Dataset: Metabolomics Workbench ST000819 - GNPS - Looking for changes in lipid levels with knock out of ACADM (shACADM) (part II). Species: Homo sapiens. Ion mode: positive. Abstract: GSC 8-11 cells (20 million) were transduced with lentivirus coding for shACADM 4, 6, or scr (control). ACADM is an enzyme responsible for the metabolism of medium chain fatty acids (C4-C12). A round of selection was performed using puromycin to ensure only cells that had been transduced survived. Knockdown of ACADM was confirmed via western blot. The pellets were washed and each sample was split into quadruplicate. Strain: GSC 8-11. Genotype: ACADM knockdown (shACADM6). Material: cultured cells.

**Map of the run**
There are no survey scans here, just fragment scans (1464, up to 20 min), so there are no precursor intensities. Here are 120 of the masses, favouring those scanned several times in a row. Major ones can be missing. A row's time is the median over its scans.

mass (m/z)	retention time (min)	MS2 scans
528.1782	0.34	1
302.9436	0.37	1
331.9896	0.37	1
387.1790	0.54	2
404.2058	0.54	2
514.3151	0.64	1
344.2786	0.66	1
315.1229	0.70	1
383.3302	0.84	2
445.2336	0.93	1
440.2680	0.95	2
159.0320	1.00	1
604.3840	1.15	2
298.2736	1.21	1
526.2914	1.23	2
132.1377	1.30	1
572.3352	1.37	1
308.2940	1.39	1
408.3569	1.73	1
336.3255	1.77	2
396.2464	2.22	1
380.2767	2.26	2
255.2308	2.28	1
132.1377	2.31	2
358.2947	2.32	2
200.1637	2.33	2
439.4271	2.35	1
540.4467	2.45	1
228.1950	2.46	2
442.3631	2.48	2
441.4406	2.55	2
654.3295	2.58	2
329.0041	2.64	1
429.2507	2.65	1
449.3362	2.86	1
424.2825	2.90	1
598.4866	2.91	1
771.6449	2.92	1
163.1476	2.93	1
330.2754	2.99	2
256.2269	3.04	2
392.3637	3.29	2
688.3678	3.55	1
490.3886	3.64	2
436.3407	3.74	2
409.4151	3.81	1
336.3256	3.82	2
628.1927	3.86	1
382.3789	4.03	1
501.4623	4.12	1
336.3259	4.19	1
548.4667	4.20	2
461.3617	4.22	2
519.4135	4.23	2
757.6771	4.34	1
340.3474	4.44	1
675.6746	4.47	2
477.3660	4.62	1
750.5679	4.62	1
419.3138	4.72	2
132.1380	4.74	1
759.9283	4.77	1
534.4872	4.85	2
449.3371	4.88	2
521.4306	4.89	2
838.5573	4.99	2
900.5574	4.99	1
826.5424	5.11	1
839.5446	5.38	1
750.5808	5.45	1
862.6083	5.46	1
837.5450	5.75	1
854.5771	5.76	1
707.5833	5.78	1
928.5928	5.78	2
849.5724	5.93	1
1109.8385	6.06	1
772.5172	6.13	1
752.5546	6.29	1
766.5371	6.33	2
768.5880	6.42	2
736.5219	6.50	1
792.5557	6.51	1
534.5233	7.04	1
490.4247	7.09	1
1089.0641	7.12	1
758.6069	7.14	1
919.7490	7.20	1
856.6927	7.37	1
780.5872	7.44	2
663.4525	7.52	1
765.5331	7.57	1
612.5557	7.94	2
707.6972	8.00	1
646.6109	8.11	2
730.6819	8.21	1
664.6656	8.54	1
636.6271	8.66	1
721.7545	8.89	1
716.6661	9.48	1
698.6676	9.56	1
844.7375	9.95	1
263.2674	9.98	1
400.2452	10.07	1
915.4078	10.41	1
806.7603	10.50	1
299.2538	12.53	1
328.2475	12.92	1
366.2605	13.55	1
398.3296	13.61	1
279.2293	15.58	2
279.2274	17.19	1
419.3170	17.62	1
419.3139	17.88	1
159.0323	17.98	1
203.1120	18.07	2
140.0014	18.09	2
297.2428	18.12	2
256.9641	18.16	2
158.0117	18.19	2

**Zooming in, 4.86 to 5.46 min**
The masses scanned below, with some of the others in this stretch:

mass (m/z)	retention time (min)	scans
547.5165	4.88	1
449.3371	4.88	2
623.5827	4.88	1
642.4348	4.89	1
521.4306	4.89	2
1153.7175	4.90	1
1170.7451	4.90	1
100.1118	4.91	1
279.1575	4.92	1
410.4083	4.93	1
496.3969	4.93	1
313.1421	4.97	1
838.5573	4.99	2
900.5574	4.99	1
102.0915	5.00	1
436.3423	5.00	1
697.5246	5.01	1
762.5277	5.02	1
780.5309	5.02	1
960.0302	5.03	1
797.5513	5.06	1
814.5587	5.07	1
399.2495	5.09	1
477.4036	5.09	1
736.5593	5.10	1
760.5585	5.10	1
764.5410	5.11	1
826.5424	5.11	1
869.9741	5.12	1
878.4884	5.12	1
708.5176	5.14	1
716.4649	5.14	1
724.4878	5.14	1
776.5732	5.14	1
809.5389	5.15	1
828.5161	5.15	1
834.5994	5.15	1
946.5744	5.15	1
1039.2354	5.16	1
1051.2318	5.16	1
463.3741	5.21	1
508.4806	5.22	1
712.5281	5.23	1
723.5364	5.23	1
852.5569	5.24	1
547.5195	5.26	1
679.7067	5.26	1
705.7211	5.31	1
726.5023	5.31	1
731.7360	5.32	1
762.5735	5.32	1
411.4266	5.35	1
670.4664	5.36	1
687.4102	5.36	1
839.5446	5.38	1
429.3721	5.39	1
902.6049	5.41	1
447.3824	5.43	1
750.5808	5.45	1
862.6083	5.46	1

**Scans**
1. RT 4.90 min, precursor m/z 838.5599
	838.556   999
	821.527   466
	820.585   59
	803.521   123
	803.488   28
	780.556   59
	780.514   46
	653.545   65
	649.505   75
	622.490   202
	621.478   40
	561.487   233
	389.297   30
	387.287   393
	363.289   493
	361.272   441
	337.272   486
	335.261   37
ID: Ion formula C46H81NO10P+; adduct and structure open. (p = 0.98). Class: Glycerophospholipids.
Assigned peaks:
  337.272: C21H37O3+
  361.272: C23H37O3+
  363.289: C23H39O3+
  387.287: C25H39O3+
  561.487: C36H65O4+
  649.505: C39H69O7+
  780.514: C43H75NO9P+
  803.521: C46H76O9P+
  821.527: C46H78O10P+
  838.556: precursor

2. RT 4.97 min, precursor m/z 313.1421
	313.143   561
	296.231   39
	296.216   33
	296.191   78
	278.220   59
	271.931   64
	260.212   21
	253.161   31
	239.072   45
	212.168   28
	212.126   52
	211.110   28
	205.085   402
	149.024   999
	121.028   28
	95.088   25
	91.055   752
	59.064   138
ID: Ranked ion formulas (unconfirmed): C14H22ClN4O2+ 0.08. Low-mass fragments fit 91.055 C7H7+. Commonly read as 91.055 (benzyl or tropylium), though other structures fit.

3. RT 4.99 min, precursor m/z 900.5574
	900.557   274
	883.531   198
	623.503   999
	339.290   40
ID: C47H83NO13P+; most likely C47H79O13P as [M+NH4]+. No structure assigned. (p = 0.97). Class: Glycerophospholipids.
Assigned peaks:
  883.531: C47H80O13P+
  900.557: precursor

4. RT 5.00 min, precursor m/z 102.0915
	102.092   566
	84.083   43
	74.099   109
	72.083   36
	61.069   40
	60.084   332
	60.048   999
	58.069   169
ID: Tentative composition C5H12NO+.

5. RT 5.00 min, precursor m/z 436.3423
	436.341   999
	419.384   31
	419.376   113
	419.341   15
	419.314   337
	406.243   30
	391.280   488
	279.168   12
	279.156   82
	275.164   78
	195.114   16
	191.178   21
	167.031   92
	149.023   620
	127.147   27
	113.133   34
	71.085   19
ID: C26H46NO4+; most likely C26H42O4 as [M+NH4]+. No structure assigned. (p = 0.83). Class: Benzene and substituted derivatives.
Assigned peaks:
  127.147: C9H19+
  149.023: C8H5O3+
  419.314: C26H43O4+
  436.341: precursor

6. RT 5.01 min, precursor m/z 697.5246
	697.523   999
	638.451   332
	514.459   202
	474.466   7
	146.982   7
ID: [M+Na]+ of SM 32:1;O2, C37H75N2O6P. (p = 0.96).
Assigned peaks:
  638.451: C34H66NNaO6P+
  697.523: precursor

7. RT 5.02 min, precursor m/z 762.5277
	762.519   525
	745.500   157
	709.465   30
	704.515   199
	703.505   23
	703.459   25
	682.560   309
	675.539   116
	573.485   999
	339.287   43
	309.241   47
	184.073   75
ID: Precursor ion composition C40H77NO10P+; no structure assigned.
Assigned peaks:
  184.073: C5H15NO4P+
  309.241: C19H33O3+
  339.287: C21H39O3+
  573.485: C37H65O4+
  682.560: C40H76NO7+
  745.500: C40H74O10P+
  762.519: precursor

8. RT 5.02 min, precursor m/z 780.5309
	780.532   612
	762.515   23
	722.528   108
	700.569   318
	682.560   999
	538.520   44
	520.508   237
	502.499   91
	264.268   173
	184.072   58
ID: Tentative composition C40H78NO11S+. (p = 0.89). Class: Sphingolipids. A better scan would help confirm this.
Assigned peaks:
  264.268: C18H34N+
  502.499: C34H64NO+
  520.508: C34H66NO2+
  538.520: C34H68NO3+
  682.560: C40H76NO7+
  700.569: C40H78NO8+
  722.528: C38H76NO9S+
  780.532: precursor

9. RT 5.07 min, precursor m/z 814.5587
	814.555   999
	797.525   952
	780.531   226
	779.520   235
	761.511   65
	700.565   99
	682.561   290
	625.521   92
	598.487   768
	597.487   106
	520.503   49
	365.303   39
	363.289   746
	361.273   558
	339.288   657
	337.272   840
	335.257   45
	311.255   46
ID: Ion formula C44H81NO10P+; adduct and structure open. (p = 0.93). Class: Glycerophospholipids.
Assigned peaks:
  335.257: C21H35O3+
  337.272: C21H37O3+
  339.288: C21H39O3+
  361.273: C23H37O3+
  363.289: C23H39O3+
  365.303: C23H41O3+
  625.521: C41H69O4+
  682.561: C40H76NO7+
  700.565: C40H79NO6P+
  761.511: C44H74O8P+
  779.520: C44H76O9P+
  780.531: C44H77O9P+•
  814.555: precursor

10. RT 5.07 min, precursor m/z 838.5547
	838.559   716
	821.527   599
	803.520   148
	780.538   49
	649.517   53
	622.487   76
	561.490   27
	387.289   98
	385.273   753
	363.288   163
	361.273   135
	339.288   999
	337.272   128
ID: Tentative composition C46H81NO10P+.
Assigned peaks:
  337.272: C21H37O3+
  339.288: C21H39O3+
  361.273: C23H37O3+
  363.288: C23H39O3+
  387.289: C25H39O3+
  803.520: C46H76O9P+
  821.527: C46H78O10P+
  838.559: precursor

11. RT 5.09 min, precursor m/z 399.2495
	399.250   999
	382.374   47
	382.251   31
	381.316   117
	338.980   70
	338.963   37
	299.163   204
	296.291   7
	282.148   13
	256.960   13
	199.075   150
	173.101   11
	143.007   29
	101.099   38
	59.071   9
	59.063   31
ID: Likely Tri(butoxyethyl)phosphate, CCCCOCCOP(=O)(OCCOCCCC)OCCOCCCC or a close isomer (C18H39O7P, [M+H]+).

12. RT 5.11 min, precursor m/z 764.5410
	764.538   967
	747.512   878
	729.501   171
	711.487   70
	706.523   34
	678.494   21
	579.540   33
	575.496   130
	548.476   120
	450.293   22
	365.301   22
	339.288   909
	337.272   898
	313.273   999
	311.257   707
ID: C40H79NO10P+; most likely C40H75O10P as [M+NH4]+. No structure assigned. (p = 0.74). Class: Glycerophospholipids.
Assigned peaks:
  311.257: C19H35O3+
  313.273: C19H37O3+
  337.272: C21H37O3+
  339.288: C21H39O3+
  548.476: C31H67NO4P+
  729.501: C40H74O9P+
  747.512: C40H76O10P+
  764.538: precursor

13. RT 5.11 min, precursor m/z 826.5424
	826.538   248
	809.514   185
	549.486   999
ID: [M+NH4]+ of PI 32:1, C41H77O13P. (p = 0.99).
Assigned peaks:
  549.486: C35H65O4+
  809.514: C41H78O13P+
  826.538: precursor

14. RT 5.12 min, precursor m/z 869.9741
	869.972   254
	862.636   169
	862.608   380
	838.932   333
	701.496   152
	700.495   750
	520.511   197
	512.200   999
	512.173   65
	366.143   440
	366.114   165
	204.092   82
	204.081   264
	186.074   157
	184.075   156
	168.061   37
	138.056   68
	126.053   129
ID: Neutral losses: CH5N to 838.932. Low-mass fragments fit 138.056 C7H8NO2+.

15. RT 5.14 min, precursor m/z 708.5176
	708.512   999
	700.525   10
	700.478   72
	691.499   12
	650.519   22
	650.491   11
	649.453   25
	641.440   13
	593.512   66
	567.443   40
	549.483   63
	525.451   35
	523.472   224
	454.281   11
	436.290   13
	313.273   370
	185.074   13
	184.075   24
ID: C37H75NO9P+; most likely C37H74NO9P as [M+H]+. No structure assigned. (p = 0.73).
Assigned peaks:
  184.075: C12H10NO+
  313.273: C19H37O3+
  523.472: C33H63O4+
  525.451: C32H61O5+
  708.512: precursor

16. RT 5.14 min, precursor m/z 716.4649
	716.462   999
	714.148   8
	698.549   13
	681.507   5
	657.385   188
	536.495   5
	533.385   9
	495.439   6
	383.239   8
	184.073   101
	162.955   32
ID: A weak lead: PC 28:0, C36H72NO8P, [M+K]+. (p = 0.61).
Assigned peaks:
  162.955: C2H5KO4P+
  657.385: C33H63KO8P+
  716.462: precursor

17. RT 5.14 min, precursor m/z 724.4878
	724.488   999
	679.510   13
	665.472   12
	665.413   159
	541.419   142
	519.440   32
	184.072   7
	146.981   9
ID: C38H72NNaO8P+; most likely C38H72NO8P as [M+Na]+. No structure assigned. (p = 0.99). Class: Glycerophospholipids.
Assigned peaks:
  146.981: C2H5NaO4P+
  665.413: C35H63NaO8P+
  724.488: precursor

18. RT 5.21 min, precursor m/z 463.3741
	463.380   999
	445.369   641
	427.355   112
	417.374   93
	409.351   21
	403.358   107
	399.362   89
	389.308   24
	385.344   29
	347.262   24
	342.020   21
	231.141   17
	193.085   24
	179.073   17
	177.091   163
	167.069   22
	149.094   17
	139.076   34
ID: C29H51O4+; most likely C29H50O4 as [M+H]+. No structure assigned. (p = 0.86).
Assigned peaks:
  139.076: C8H11O2+
  177.091: C11H13O2+
  385.344: C27H45O+
  399.362: C28H47O+
  403.358: C27H47O2+
  417.374: C28H49O2+
  427.355: C29H47O2+
  445.369: C29H49O3+
  463.380: precursor
Candidates for C29H50O4 [M+H]+, with the chance of each:
  12% CC1=C(C)C(=O)C2(CCC(C)(O)CCCC(C)CCCC(C)CCCC(C)C)OC2(C)C1=O
  11% Alpha-Tocospiro A, CC(=O)C1(O)C(C)=C(C)C(=O)C12CCC(C)(CCCC(C)CCCC(C)CCCC(C)C)O2
  11% CC1=C(CCC(C)(O)CCCC(C)CCCC(C)CCCC(C)C)C(=O)C2(C)OC2(C)C1=O
  5% CC(=O)C12OC(C)(CCCC(C)CCCC(C)CCCC(C)C)CCC1(O)C(=O)C(C)=C2C
  3% CC1=C2CCC(C)(CCCC(C)CCCC(C)CCCC(C)C)OC23OC3(C)C(C)(O)C1=O
  58% other

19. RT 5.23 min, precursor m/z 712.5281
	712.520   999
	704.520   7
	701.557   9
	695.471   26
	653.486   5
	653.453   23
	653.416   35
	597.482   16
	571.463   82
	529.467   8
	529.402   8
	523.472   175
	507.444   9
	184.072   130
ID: Ranked ion formulas (unconfirmed): C40H75NO7P+ 0.53. If right, neutral C40H74NO7P, [M+H]+. Under C40H75NO7P+: fragments: 653.453 C37H66O7P+, 529.402 C30H58O5P+, 523.472 C33H63O4+, 184.072 C5H15NO4P+. Neutral losses: C3H9N to 653.453.

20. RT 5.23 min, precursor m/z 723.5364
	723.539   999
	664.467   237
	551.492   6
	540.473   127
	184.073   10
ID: C39H77N2NaO6P+; most likely C39H77N2O6P as [M+Na]+. No structure assigned. (p = 0.84). Class: Sphingolipids.
Assigned peaks:
  664.467: C36H68NNaO6P+
  723.539: precursor

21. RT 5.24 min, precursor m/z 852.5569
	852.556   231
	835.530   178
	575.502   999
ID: C43H83NO13P+; most likely C43H79O13P as [M+NH4]+. No structure assigned. (p = 0.97). Class: Glycerophospholipids.
Assigned peaks:
  575.502: C37H67O4+
  835.530: C43H80O13P+
  852.556: precursor

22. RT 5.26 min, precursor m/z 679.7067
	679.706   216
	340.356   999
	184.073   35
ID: Tentative composition C44H91N2O2+. (p = 0.58).
Assigned peaks:
  340.356: C22H46NO+
  679.706: precursor

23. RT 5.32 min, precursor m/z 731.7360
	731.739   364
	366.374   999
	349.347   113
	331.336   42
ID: Tentative composition C48H95N2O2+. (p = 0.89).
Assigned peaks:
  331.336: C24H43+
  349.347: C24H45O+
  366.374: C24H48NO+
  731.739: precursor

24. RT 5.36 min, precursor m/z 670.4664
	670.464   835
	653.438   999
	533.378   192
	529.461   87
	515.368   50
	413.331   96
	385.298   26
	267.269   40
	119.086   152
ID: C40H64NO7+; most likely C40H60O7 as [M+NH4]+. No structure assigned. (p = 0.79).
Assigned peaks:
  119.086: C9H11+
  529.461: C35H61O3+
  653.438: C40H61O7+
  670.464: precursor

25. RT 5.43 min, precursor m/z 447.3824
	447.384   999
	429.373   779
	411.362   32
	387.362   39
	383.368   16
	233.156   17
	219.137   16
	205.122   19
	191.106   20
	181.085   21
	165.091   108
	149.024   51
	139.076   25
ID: [M+H]+ of C29H50O3; a weak lead is Tocopherylquinone, CC1=C(C)C(=O)C(CCC(C)(O)CCCC(C)CCCC(C)CCCC(C)C)=C(C)C1=O or something close to it. (p = 0.54). Class: Prenol lipids.
Assigned peaks:
  165.091: C10H13O2+
  387.362: C27H47O+
  411.362: C29H47O+
  429.373: C29H49O2+
  447.384: precursor

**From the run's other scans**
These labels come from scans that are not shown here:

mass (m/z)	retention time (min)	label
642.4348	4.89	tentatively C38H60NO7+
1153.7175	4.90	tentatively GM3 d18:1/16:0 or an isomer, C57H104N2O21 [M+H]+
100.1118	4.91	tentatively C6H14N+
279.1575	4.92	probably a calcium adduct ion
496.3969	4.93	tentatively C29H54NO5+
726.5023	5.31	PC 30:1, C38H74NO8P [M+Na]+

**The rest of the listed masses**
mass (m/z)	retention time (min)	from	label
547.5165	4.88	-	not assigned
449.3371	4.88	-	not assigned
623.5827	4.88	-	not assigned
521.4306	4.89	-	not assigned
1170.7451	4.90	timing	probably [M+NH4]+ of the molecule that gives 1153.7175 (tentatively GM3 d18:1/16:0 or an isomer)
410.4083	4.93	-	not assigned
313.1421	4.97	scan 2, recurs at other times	not assigned (perhaps background, or a peak's tail)
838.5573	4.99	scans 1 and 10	C46H81NO10P+
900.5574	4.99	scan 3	probably C47H79O13P [M+NH4]+
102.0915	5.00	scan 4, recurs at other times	tentatively C5H12NO+ (perhaps background, or a peak's tail)
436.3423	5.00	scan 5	probably C26H42O4 [M+NH4]+
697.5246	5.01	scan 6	SM 32:1;O2, C37H75N2O6P [M+Na]+
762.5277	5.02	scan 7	C40H77NO10P+
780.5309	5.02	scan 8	tentatively C40H78NO11S+
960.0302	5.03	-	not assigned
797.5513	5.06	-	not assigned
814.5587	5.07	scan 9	C44H81NO10P+
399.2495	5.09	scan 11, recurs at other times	likely Tri(butoxyethyl)phosphate or an isomer, C18H39O7P [M+H]+, usually a lab contaminant (perhaps background, or a peak's tail)
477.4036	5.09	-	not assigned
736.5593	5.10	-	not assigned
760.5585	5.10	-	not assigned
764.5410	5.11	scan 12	probably C40H75O10P [M+NH4]+
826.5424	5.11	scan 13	PI 32:1, C41H77O13P [M+NH4]+
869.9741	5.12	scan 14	not assigned
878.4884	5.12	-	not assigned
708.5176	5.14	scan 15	probably C37H74NO9P [M+H]+
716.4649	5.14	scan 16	tentatively PC 28:0, C36H72NO8P [M+K]+
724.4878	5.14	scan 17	probably C38H72NO8P [M+Na]+
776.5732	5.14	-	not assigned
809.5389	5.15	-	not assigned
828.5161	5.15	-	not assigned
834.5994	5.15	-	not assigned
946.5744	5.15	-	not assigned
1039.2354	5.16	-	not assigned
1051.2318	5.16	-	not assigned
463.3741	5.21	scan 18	probably C29H50O4 [M+H]+
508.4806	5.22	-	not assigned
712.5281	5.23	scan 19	not assigned
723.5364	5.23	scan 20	probably C39H77N2O6P [M+Na]+
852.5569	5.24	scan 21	probably C43H79O13P [M+NH4]+
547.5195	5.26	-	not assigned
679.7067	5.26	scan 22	tentatively C44H91N2O2+
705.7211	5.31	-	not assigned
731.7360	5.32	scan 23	tentatively C48H95N2O2+
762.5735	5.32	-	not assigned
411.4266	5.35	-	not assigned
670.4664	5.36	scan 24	probably C40H60O7 [M+NH4]+
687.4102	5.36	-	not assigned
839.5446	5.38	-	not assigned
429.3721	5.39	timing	probably [M+H-H2O]+ of the molecule that gives 447.3824 (tentatively Tocopherylquinone or an isomer)
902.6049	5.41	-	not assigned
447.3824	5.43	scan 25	tentatively Tocopherylquinone or an isomer, C29H50O3 [M+H]+
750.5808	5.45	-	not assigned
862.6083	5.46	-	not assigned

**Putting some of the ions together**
- At 4.90 min, 2 masses probably come from one molecule, tentatively GM3 d18:1/16:0 or an isomer (C57H104N2O21): 1153.7175 [M+H]+ and 1170.7451 [M+NH4]+.
- At 5.43 min, 2 masses probably come from one molecule, tentatively Tocopherylquinone or an isomer (C29H50O3): 447.3824 [M+H]+ and 429.3721 [M+H-H2O]+.